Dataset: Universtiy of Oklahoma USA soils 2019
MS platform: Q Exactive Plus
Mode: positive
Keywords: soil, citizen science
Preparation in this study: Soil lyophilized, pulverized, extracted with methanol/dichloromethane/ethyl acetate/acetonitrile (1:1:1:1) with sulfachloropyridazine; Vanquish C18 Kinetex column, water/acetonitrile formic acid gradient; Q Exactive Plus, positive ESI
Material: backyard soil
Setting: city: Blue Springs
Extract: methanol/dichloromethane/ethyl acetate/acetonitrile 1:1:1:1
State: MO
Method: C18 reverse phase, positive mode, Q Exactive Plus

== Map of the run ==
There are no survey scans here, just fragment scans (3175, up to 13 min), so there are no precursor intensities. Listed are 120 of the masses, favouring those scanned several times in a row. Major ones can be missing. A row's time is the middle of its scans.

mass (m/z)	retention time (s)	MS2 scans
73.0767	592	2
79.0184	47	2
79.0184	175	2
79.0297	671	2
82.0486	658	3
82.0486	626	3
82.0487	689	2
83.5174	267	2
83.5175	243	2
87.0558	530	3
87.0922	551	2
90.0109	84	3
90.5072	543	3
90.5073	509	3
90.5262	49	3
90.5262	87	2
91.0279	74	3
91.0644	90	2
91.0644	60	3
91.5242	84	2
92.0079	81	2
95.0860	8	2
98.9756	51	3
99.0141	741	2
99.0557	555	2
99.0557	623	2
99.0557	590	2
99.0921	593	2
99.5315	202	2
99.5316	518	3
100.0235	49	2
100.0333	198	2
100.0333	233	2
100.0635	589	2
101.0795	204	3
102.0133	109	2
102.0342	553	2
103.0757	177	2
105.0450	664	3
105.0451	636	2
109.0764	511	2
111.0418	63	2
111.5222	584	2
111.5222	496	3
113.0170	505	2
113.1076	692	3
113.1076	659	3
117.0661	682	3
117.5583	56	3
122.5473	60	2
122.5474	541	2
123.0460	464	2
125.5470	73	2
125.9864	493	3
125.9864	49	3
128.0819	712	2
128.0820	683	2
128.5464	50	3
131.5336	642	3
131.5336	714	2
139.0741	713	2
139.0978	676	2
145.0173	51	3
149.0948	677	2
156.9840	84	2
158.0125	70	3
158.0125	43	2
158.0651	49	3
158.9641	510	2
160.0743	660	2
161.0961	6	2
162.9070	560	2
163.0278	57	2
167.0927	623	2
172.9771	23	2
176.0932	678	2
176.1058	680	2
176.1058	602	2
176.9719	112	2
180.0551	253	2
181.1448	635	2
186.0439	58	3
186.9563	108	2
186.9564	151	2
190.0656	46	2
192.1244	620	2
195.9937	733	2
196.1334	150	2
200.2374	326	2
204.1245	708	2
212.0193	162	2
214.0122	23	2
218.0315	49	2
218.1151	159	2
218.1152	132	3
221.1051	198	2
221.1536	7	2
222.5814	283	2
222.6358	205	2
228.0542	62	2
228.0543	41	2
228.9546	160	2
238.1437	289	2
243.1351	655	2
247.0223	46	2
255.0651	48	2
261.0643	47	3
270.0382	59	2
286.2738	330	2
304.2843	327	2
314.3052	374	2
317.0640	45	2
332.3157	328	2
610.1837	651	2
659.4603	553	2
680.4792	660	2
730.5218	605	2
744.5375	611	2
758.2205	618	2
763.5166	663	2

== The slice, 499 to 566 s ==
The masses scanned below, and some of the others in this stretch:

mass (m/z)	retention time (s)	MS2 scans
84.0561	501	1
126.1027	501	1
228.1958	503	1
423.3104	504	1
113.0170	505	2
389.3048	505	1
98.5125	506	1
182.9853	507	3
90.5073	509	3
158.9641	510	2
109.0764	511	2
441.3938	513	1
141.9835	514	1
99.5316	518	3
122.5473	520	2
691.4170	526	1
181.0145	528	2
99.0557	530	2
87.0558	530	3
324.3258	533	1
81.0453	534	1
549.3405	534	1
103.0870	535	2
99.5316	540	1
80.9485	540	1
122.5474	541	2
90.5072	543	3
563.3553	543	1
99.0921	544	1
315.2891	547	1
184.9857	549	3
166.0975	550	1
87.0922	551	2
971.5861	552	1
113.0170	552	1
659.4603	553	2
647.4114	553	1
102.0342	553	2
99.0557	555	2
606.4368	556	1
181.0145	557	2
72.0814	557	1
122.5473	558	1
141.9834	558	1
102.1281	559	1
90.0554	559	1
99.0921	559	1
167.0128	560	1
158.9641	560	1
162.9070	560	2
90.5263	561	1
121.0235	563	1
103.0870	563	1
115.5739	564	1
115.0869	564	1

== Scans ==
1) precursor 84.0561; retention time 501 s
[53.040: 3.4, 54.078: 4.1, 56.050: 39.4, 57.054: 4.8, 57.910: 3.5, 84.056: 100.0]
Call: The ion is C3H6N3+. Possibly formed in the source.

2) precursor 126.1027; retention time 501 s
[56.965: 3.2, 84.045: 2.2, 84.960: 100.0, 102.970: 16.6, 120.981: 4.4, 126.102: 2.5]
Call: Tentative composition C6H12N3+. This ion alone may not settle the call. Some main peaks are unassigned, so the spectrum may be mixed.

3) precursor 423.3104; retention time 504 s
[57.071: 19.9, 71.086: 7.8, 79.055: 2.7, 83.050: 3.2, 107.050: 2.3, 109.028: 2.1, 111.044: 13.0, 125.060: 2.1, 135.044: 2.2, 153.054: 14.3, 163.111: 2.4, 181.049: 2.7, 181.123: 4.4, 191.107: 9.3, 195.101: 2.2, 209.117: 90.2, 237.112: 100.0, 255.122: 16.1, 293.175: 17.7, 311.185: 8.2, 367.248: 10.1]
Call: Ion C25H43O5+, likely [M+H]+ of C25H42O5; structure open. Confidence 0.86.
Peak formulas, by exact mass:
  m/z 57.071 C4H9+
  m/z 71.086 C5H11+
  m/z 111.044 C6H7O2+
  m/z 153.054 C8H9O3+
  m/z 181.123 C11H17O2+
  m/z 191.107 C12H15O2+
  m/z 209.117 C12H17O3+
  m/z 237.112 C13H17O4+
  m/z 255.122 C13H19O5+
  m/z 293.175 C17H25O4+
  m/z 311.185 C17H27O5+
  m/z 367.248 C21H35O5+ (C4H8 lost)

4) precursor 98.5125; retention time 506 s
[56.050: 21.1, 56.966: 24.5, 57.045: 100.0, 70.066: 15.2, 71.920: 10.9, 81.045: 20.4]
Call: No formula scored well. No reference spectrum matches.

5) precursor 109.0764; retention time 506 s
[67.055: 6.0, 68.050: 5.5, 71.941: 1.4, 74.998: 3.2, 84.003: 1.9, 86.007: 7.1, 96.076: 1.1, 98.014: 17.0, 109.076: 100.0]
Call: The ion is C6H9N2+.

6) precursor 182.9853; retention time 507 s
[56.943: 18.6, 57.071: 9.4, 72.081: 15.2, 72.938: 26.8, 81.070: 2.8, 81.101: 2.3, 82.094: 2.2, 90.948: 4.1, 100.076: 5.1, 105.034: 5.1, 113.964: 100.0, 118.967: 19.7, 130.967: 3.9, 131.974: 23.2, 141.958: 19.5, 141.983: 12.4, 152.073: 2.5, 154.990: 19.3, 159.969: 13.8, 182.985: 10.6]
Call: Likely inorganic or metal-containing ion. Confidence 0.80.

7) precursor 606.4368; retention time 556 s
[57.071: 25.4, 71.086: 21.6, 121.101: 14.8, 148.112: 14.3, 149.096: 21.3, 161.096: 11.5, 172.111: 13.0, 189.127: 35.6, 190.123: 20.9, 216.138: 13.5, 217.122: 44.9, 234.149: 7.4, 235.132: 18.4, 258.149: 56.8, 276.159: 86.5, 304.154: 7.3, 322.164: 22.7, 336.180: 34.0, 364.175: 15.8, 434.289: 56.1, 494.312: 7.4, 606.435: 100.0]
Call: Ranked ion formulas (unconfirmed): C35H60NO7+ 0.59. If C35H60NO7+: assigned ions: 494.312 C27H44NO7+, 434.289 C25H40NO5+, 364.175 C19H26NO6+, 336.180 C18H26NO5+, 322.164 C17H24NO5+, 304.154 C17H22NO4+, 276.159 C16H22NO3+, 258.149 C16H20NO2+, 235.132 C14H19O3+, 234.149 C14H20NO2+, 217.122 C14H17O2+, 216.138 C14H18NO+, 190.123 C12H16NO+, 189.127 C13H17O+, 172.111 C12H14N+, 161.096 C11H13O+, 149.096 C10H13O+, 121.101 C9H13+, 71.086 C5H11+, 57.071 C4H9+. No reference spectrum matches.

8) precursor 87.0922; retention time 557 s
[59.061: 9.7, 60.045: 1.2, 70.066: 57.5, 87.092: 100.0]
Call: Tentatively Piperazine, C1CNCCN1 (C4H10N2, [M+H]+). Confidence 0.69.
Peak formulas, by exact mass:
  m/z 59.061 C2H7N2+ (C2H4 lost)
  m/z 70.066 C4H8N+ (NH3 lost)
  m/z 87.092 C4H11N2+ precursor
Candidates for C4H10N2 [M+H]+, with the chance of each:
  Piperazine, C1CNCCN1 (0.69)
  pyrrolidin-3-amine, NC1CCNC1 (0.04)
  none of these (0.27)

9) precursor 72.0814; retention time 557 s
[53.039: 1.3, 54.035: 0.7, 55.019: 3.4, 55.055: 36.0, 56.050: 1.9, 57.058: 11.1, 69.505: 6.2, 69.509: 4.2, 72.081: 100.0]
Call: Tentative composition C4H10N+. Confidence 0.87.
Peak formulas, by exact mass:
  m/z 55.055 C4H7+ (NH3 lost)
  m/z 56.050 C3H6N+ (CH4 lost)
  m/z 72.081 C4H10N+ precursor

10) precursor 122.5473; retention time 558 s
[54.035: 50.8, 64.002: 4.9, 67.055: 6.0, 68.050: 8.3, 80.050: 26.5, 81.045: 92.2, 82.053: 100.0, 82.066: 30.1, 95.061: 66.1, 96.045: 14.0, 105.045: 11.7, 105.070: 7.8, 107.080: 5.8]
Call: No formula scored well. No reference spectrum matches.

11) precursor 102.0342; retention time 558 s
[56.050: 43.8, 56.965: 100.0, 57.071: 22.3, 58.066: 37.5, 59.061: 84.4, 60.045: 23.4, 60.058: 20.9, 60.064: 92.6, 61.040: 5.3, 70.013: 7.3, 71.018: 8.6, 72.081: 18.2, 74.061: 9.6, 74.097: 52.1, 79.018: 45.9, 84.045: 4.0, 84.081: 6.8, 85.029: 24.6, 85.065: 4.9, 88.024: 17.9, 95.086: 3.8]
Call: No formula scored well. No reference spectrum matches.

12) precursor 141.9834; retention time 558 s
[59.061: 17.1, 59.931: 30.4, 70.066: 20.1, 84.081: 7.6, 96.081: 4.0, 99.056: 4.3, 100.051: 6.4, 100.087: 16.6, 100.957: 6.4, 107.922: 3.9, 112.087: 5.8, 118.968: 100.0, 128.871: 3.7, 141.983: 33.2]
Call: No formula scored well. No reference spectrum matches.

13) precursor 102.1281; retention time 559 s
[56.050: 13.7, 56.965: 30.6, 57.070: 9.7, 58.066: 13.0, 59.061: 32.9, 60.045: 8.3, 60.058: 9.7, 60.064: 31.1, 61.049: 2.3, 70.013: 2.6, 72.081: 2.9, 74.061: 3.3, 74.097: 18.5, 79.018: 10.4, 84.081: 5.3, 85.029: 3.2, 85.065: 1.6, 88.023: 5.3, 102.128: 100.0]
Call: Tentative composition C6H16N+.

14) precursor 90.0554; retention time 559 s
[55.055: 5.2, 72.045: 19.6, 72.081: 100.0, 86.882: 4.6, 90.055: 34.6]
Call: Ion C3H8NO2+, likely [M+H]+ of C3H7NO2; structure open.

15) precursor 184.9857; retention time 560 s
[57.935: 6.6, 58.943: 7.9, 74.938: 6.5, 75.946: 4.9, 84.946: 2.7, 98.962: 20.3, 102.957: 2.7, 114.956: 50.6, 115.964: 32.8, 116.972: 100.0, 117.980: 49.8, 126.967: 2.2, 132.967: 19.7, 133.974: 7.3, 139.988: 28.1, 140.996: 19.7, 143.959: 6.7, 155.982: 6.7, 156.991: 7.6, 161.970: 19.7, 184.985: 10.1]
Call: Likely inorganic or metal-containing ion. Confidence 0.80.

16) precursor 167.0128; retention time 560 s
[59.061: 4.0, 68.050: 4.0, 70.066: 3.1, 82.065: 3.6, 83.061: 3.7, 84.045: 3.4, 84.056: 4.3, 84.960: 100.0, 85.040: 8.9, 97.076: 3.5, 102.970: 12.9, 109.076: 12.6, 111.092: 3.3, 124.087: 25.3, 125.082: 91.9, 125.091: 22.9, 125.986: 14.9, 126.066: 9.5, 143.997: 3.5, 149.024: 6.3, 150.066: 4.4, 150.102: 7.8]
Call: Likely inorganic or metal-containing ion. This scan alone may not settle the call. Confidence 0.75.

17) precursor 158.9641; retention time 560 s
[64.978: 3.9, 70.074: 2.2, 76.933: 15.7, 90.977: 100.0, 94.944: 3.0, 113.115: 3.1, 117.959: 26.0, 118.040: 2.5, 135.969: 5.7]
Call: Likely salt cluster ion. Confidence 0.80.

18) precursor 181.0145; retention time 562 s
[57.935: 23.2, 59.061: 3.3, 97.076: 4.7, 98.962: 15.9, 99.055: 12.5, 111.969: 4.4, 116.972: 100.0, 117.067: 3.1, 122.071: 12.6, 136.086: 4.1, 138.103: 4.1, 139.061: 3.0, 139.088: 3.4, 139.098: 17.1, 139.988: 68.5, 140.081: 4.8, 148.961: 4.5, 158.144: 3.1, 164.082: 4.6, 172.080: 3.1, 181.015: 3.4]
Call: Likely inorganic or metal-containing ion. Confidence 0.80.

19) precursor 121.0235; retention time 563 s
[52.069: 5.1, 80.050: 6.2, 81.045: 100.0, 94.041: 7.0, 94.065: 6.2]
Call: No formula scored well. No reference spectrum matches.

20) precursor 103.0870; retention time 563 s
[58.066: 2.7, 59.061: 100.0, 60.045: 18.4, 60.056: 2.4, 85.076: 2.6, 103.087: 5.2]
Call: Ion C4H11N2O+, likely [M+H]+ of C4H10N2O; structure open. Confidence 0.82.
Peak formulas, by exact mass:
  m/z 59.061 C2H7N2+ (C2H4O lost)
  m/z 60.045 C2H6NO+ (C2H5N lost)
  m/z 103.087 C4H11N2O+ precursor
Candidates for C4H10N2O [M+H]+, with the chance of each:
  2,5-dimethyl-1,3,4-oxadiazolidine, CC1NNC(C)O1 (0.07)
  N',N'-dimethylacetohydrazide, CC(=O)NN(C)C (0.04)
  none of these (0.89)

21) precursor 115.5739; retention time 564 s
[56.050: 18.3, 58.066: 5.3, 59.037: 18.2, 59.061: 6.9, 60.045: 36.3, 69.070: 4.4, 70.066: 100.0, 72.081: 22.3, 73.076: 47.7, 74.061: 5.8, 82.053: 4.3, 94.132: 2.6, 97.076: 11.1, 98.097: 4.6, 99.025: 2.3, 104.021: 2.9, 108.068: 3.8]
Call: No formula scored well. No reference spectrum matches.

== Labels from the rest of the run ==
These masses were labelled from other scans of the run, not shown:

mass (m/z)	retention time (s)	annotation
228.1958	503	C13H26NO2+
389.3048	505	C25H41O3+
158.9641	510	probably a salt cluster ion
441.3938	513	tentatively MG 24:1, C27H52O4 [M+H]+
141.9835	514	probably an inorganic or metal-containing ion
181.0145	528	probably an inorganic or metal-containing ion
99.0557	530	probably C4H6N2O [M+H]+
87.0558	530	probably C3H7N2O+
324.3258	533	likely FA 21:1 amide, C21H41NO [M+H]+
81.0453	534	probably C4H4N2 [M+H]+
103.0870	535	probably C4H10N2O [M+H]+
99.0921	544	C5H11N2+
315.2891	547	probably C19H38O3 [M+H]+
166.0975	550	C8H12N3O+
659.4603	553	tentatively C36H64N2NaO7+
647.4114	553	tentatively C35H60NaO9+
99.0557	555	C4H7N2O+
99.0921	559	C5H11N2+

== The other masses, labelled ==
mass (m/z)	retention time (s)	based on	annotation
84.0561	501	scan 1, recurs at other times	probably C3H6N3+ (perhaps background, or a peak's tail)
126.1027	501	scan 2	tentatively C6H12N3+ (the spectrum may be mixed)
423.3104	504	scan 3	probably C25H42O5 [M+H]+
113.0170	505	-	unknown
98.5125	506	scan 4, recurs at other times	unknown (perhaps background, or a peak's tail)
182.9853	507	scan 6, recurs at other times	probably an inorganic or metal-containing ion (perhaps background, or a peak's tail)
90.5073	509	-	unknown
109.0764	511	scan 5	probably C6H9N2+
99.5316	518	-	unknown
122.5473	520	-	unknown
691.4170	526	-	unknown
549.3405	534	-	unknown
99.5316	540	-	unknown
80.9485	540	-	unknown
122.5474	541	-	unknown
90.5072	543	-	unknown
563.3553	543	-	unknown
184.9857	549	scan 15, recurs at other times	probably an inorganic or metal-containing ion (perhaps background, or a peak's tail)
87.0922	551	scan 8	tentatively Piperazine, C4H10N2 [M+H]+
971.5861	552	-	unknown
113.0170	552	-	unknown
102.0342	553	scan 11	unknown
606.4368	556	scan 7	unknown
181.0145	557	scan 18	probably an inorganic or metal-containing ion
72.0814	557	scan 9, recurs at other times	tentatively C4H10N+ (perhaps background, or a peak's tail)
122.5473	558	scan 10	unknown
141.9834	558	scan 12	unknown
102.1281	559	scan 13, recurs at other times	tentatively C6H16N+ (perhaps background, or a peak's tail)
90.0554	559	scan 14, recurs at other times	probably C3H7NO2 [M+H]+ (perhaps background, or a peak's tail)
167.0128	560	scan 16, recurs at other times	probably an inorganic or metal-containing ion (perhaps background, or a peak's tail)
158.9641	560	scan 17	probably a salt cluster ion
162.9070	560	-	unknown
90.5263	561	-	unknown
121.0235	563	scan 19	unknown
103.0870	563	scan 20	probably C4H10N2O [M+H]+
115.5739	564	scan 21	unknown
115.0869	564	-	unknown